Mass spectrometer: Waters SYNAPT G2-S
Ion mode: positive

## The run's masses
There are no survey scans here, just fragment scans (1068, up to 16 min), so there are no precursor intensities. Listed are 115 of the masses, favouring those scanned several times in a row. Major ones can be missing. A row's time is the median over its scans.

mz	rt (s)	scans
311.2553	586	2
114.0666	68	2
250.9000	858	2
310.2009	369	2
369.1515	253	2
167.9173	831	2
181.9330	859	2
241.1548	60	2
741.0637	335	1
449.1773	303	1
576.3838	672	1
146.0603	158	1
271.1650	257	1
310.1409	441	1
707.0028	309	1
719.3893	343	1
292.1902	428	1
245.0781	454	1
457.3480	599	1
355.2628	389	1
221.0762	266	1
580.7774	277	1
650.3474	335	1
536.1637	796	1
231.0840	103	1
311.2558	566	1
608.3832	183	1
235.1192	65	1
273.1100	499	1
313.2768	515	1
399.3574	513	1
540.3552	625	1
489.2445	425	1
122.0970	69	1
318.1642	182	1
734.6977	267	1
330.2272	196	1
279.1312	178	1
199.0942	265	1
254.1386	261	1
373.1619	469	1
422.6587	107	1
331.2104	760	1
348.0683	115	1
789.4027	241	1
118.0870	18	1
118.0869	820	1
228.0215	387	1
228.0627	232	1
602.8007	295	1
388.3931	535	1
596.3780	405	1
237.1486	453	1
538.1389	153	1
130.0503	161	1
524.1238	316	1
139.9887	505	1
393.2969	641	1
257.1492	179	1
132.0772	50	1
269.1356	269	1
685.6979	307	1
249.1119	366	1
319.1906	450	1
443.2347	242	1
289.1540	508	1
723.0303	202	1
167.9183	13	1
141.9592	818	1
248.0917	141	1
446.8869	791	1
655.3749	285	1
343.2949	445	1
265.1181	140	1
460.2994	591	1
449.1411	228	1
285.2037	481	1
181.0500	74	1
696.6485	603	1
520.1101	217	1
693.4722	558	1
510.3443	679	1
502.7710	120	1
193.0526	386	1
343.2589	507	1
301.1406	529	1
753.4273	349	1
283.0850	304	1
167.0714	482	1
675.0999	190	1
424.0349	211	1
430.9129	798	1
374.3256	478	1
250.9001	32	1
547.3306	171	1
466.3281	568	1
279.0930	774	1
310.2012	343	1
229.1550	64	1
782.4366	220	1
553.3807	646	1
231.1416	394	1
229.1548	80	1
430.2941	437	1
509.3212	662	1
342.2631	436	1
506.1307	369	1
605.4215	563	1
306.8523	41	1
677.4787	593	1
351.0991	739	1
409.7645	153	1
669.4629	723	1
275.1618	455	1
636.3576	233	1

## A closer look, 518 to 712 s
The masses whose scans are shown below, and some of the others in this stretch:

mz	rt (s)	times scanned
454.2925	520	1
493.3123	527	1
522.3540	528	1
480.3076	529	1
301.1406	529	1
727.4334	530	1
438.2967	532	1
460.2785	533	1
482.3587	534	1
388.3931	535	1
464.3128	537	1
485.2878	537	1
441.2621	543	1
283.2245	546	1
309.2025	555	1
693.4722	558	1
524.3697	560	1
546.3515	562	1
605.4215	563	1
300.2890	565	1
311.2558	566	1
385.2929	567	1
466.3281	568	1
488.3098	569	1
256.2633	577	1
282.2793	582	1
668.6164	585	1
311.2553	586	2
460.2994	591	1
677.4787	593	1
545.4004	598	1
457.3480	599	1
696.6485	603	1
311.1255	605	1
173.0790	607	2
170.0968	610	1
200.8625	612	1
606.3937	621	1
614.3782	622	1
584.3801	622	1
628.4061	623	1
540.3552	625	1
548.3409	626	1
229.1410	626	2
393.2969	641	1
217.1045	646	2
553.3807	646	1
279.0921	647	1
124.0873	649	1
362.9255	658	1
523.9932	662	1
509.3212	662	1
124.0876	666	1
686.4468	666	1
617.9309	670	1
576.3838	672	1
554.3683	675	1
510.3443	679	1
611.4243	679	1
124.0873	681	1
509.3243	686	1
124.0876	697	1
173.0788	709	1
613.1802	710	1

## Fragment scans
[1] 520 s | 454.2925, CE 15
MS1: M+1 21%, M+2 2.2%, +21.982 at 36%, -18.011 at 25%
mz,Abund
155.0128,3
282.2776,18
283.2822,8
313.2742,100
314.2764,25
Fragments: 313.2742 C19H37O3+, 282.2776 C18H36NO+. LPE 16:0, C21H44NO7P, [M+H]+; lysophosphatidylethanolamine by its class-specific fragments.

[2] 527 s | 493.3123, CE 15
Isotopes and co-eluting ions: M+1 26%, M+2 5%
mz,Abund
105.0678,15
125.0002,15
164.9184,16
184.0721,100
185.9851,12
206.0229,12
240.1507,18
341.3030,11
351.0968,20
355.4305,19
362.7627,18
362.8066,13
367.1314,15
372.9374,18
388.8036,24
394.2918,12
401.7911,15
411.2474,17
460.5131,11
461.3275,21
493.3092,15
Formula candidates: C26H46NaO7+ 0.09. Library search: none.

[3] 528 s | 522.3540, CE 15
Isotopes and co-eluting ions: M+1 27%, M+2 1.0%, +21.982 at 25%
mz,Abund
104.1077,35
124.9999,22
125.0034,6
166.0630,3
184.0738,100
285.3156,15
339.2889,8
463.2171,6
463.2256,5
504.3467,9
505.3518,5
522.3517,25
Fragment formulas: 184.0738 C5H15NO4P+, 124.9999 C2H6O4P+, 104.1077 C5H14NO+. LPC 18:1, C26H52NO7P, [M+H]+; lysophosphatidylcholine by its class-specific fragments.

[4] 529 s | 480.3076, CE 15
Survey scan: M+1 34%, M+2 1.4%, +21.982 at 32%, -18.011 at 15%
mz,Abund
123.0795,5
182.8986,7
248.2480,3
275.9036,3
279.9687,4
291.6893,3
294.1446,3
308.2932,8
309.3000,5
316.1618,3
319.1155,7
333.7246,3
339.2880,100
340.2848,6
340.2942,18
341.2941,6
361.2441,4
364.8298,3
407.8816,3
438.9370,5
Fragment formulas: 340.2848 C20H38NO3+, 339.2880 C21H39O3+, 308.2932 C20H38NO+, 123.0795 C8H11O+. Level 3: LPE 18:1 | C23H46NO7P | [M+H]+. The chain is known only by its carbons and double bonds.

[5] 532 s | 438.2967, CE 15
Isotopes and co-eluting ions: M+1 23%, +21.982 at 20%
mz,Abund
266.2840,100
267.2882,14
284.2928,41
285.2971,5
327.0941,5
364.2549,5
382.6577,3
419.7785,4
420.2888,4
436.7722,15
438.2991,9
Tentatively the lipid LPE O-16:1 (C21H44NO6P, [M+H]+). A better scan would help confirm this. Estimated probability 0.54.

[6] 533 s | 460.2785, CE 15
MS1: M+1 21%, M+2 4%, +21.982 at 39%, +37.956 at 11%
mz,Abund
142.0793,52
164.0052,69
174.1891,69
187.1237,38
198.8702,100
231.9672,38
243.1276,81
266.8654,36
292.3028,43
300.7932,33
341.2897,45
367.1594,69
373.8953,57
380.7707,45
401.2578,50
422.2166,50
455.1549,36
Appears at about the same time as scan 5, and together they fit one molecule, C21H44NO6P, as [M+H]+ there and [M+Na]+ here. So this ion is probably C21H44NNaO6P+.

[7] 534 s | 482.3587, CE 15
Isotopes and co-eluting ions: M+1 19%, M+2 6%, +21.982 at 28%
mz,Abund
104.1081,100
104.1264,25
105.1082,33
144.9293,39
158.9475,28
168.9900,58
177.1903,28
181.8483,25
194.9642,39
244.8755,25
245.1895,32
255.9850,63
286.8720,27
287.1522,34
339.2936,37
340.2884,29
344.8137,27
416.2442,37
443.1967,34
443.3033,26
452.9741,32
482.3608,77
Composition C24H53NO6P+; not identified further. A better scan would help confirm this. Much of the strong signal is not assigned to this ion.

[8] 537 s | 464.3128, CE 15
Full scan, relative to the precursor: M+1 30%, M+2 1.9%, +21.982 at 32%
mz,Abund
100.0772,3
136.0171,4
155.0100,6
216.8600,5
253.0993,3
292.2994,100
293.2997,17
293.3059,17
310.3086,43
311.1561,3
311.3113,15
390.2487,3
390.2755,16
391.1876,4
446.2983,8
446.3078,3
Fragment formulas: 390.2755 C20H41NO4P+, 310.3086 C20H40NO+, 292.2994 C20H38N+. Likely formula C23H46NO6P ([M+H]+, ion C23H47NO6P+). Estimated probability 0.94. Class: Glycerophospholipids.
Possible structures for C23H46NO6P [M+H]+ (probability): CCCCCC=CCC=CCCCCCCCCNCCOP(=O)(O)OCC(O)CO (in silico) 0.14; not listed 0.86

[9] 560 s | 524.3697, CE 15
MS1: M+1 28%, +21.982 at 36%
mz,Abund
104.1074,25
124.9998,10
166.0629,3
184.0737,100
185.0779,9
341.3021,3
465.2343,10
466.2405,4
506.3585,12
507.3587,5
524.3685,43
[M+H]+ of LPC 18:0, C26H54NO7P (rule-based lipid annotation).

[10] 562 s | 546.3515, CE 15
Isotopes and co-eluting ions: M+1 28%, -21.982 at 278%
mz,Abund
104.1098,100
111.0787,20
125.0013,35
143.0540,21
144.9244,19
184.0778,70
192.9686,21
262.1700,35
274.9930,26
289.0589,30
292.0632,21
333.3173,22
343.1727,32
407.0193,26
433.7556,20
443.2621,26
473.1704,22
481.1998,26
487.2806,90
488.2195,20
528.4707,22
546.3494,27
Elutes with scan 9, and the two masses fit one molecule, C26H54NO7P, as [M+H]+ there and [M+Na]+ here. That would make the ion C26H54NNaO7P+.

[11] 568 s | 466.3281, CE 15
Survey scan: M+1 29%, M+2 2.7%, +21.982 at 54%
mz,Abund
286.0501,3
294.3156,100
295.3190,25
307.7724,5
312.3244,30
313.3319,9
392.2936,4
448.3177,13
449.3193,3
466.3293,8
Fragments: 448.3177 C23H47NO5P+, 312.3244 C20H42NO+, 294.3156 C20H40N+. Likely formula C23H48NO6P ([M+H]+, ion C23H49NO6P+). Estimated probability 0.95. Class: Glycerophospholipids.
Possible structures for C23H48NO6P [M+H]+ (probability): CCCCCCCCC=CCCCCCCCCNCCOP(=O)(O)OCC(O)CO (in silico) 0.09; not listed 0.91

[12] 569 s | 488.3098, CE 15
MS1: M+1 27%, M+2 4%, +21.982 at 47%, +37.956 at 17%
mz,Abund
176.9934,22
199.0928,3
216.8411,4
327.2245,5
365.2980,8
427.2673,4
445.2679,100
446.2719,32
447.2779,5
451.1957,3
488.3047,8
Comes out with scan 11, and the two masses fit one molecule, C23H48NO6P, as [M+H]+ there and [M+Na]+ here. Tentatively the lipid LPE O-18:1 (C23H48NO6P, [M+Na]+). A better scan would help confirm this. Estimated probability 0.67.

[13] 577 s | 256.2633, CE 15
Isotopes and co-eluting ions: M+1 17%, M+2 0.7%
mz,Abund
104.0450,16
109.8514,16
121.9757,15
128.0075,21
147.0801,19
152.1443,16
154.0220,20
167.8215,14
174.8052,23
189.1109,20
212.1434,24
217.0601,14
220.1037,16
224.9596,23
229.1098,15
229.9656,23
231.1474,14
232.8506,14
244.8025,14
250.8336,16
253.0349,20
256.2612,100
Ion formula probably C16H34NO+. Much of the strong signal is not assigned to this ion.

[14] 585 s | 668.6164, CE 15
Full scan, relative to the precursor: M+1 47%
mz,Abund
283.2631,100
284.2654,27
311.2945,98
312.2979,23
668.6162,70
Ion formula probably C41H82NO5+.

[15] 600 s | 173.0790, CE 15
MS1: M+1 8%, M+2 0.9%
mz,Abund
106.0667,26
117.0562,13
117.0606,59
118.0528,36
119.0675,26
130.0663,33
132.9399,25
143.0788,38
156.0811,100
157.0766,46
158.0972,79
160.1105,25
No confident formula. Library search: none.

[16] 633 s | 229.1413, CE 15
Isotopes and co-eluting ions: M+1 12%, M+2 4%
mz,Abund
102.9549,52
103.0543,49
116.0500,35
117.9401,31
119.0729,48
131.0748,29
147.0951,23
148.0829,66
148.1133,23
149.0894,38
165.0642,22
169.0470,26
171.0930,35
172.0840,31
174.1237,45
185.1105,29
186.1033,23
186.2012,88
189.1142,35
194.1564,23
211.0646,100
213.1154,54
No confident formula. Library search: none.

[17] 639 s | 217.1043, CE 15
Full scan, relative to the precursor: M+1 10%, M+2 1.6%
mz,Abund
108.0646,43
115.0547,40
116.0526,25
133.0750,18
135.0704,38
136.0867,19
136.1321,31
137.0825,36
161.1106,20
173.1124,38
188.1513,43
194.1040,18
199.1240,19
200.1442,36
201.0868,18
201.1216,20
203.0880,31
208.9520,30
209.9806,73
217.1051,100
Low-mass fragments fit 115.0547 C9H7+, 108.0646 C3H10NO3+. No confident formula. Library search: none.

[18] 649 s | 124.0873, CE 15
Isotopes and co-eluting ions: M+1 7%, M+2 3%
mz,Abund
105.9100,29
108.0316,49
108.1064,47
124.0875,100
Ion formula probably C6H10N3+.

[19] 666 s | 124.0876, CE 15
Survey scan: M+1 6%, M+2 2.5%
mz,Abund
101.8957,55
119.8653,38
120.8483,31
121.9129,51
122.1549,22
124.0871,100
Composition C6H10N3+; not identified further. A better scan would help confirm this. Much of the strong signal is not assigned to this ion.

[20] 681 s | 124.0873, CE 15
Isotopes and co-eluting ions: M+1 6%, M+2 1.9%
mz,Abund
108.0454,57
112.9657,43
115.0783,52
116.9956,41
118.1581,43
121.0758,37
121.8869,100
Ion formula probably C6H10N3+. A better scan would help confirm this. Much of the strong signal is not assigned to this ion.

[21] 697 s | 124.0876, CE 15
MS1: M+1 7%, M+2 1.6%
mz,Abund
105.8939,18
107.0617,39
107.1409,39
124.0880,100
Losses from the precursor: NH3 to 107.0617. Ion formula probably C6H10N3+.

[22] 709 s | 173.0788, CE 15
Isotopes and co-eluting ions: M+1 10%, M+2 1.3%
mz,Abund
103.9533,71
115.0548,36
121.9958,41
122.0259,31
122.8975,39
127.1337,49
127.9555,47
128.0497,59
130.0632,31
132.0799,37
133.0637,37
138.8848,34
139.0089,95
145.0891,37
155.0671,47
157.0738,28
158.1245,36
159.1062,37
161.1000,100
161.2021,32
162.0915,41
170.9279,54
No confident formula. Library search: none.

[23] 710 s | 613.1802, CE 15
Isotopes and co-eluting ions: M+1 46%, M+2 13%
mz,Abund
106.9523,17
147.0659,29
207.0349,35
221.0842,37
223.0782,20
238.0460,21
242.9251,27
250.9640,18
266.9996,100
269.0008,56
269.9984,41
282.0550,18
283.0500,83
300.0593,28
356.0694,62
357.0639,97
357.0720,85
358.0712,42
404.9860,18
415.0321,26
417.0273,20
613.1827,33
Formula candidates: C19H34N4NaO17+ 0.17. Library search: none.

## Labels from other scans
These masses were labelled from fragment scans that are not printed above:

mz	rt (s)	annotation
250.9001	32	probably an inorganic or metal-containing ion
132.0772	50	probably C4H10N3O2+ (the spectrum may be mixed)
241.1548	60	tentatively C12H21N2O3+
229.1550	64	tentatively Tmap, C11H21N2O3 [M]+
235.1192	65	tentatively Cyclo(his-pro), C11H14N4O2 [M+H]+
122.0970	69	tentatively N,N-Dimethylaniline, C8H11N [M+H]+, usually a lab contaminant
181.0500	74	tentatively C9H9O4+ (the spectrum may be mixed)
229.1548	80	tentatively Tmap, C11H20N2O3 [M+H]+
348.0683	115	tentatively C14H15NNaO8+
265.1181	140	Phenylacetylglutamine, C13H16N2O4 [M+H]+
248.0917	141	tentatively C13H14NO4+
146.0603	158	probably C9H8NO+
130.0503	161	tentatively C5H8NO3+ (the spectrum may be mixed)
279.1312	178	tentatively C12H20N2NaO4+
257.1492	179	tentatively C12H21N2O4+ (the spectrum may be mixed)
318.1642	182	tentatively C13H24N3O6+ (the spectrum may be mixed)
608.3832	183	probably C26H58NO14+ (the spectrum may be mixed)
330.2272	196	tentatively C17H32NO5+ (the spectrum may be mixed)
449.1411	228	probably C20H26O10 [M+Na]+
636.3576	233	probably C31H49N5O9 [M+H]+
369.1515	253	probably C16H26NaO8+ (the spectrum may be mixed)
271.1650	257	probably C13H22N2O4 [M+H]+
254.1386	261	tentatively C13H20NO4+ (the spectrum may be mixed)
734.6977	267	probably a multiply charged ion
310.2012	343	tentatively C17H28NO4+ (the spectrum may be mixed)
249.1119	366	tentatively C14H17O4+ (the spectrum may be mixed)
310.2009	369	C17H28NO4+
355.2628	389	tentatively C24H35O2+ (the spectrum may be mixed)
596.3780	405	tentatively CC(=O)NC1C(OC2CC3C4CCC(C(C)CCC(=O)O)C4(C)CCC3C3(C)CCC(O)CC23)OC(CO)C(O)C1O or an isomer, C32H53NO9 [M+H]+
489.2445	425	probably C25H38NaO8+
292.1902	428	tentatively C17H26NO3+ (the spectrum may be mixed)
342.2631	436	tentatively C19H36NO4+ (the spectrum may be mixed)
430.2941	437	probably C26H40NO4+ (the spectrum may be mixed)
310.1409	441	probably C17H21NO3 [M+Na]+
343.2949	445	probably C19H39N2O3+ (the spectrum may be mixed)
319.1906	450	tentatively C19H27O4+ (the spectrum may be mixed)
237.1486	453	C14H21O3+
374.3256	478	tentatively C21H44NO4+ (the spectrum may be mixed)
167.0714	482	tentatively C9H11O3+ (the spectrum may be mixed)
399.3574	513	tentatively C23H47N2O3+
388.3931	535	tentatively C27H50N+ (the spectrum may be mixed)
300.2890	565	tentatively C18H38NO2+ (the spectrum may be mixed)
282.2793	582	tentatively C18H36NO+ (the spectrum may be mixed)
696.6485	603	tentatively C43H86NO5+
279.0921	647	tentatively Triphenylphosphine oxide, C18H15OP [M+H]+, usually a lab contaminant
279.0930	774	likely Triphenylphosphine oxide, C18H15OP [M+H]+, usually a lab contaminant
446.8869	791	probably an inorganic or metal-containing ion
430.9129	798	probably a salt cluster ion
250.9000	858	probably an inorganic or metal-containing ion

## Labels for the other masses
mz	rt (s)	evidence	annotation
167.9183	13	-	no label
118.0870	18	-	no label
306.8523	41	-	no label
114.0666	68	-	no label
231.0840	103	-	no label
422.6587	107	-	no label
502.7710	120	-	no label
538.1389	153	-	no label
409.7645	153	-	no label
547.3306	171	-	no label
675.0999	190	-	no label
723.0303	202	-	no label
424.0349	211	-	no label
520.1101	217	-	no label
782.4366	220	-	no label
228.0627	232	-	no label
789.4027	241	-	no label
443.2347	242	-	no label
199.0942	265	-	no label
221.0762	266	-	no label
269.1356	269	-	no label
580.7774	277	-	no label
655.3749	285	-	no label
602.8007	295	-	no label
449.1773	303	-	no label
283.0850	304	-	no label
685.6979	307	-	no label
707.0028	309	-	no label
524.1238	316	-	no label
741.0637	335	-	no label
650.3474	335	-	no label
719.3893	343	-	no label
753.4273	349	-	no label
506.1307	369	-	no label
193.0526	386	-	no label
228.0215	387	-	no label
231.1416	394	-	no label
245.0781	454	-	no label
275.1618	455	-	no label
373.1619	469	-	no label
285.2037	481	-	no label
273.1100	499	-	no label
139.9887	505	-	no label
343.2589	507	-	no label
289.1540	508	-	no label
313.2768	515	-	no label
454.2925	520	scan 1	LPE 16:0, C21H44NO7P [M+H]+
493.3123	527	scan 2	no label
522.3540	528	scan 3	LPC 18:1, C26H52NO7P [M+H]+
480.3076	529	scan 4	LPE 18:1, C23H46NO7P [M+H]+
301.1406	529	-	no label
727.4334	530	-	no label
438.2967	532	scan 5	tentatively LPE O-16:1, C21H44NO6P [M+H]+
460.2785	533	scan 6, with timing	probably [M+Na]+ of the molecule that gives 438.2967 (tentatively LPE O-16:1)
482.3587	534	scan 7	probably C24H53NO6P+ (the spectrum may be mixed)
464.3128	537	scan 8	probably C23H46NO6P [M+H]+
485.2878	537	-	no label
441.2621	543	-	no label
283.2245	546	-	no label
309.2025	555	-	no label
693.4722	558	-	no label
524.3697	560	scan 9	LPC 18:0, C26H54NO7P [M+H]+
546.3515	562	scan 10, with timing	probably [M+Na]+ of the molecule that gives 524.3697 (LPC 18:0)
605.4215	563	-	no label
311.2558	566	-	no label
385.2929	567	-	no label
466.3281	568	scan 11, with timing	probably [M+H]+ of the molecule that gives 488.3098 (tentatively LPE O-18:1)
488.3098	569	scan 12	tentatively LPE O-18:1, C23H48NO6P [M+Na]+
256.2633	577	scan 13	tentatively C16H34NO+ (the spectrum may be mixed)
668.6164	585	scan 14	tentatively C41H82NO5+
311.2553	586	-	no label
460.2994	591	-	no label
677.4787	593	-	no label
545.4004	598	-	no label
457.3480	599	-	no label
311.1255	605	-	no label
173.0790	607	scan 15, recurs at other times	no label (perhaps background, or a peak's tail)
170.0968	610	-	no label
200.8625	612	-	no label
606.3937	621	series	likely a PEG-type polymer or detergent, in a series 44.026 Da apart in neutral mass
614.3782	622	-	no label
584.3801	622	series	likely a PEG-type polymer or detergent, in a series 44.026 Da apart in neutral mass
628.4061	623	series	likely a PEG-type polymer or detergent, in a series 44.026 Da apart in neutral mass
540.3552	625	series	likely a PEG-type polymer or detergent, in a series 44.026 Da apart in neutral mass
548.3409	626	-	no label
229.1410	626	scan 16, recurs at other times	no label (perhaps background, or a peak's tail)
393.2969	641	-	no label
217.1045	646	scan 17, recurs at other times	no label (perhaps background, or a peak's tail)
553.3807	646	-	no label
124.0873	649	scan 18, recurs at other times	tentatively C6H10N3+ (perhaps background, or a peak's tail)
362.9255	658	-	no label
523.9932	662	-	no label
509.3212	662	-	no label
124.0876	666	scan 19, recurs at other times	probably C6H10N3+ (the spectrum may be mixed) (perhaps background, or a peak's tail)
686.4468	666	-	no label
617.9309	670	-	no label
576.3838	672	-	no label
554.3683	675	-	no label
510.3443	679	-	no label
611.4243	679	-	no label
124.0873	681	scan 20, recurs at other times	tentatively C6H10N3+ (the spectrum may be mixed) (perhaps background, or a peak's tail)
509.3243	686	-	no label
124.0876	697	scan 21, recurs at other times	tentatively C6H10N3+ (perhaps background, or a peak's tail)
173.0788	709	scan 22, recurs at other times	no label (perhaps background, or a peak's tail)
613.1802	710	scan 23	no label
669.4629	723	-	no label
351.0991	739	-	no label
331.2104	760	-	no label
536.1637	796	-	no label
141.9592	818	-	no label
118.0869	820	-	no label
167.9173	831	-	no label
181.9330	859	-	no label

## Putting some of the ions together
- At 532 s, 2 masses probably come from one molecule, tentatively LPE O-16:1 (C21H44NO6P): 438.2967 [M+H]+ and 460.2785 [M+Na]+.
- At 560 s, 2 masses probably come from one molecule, LPC 18:0 (C26H54NO7P): 524.3697 [M+H]+ and 546.3515 [M+Na]+.
- At 569 s, 2 masses probably come from one molecule, tentatively LPE O-18:1 (C23H48NO6P): 488.3098 [M+Na]+ and 466.3281 [M+H]+.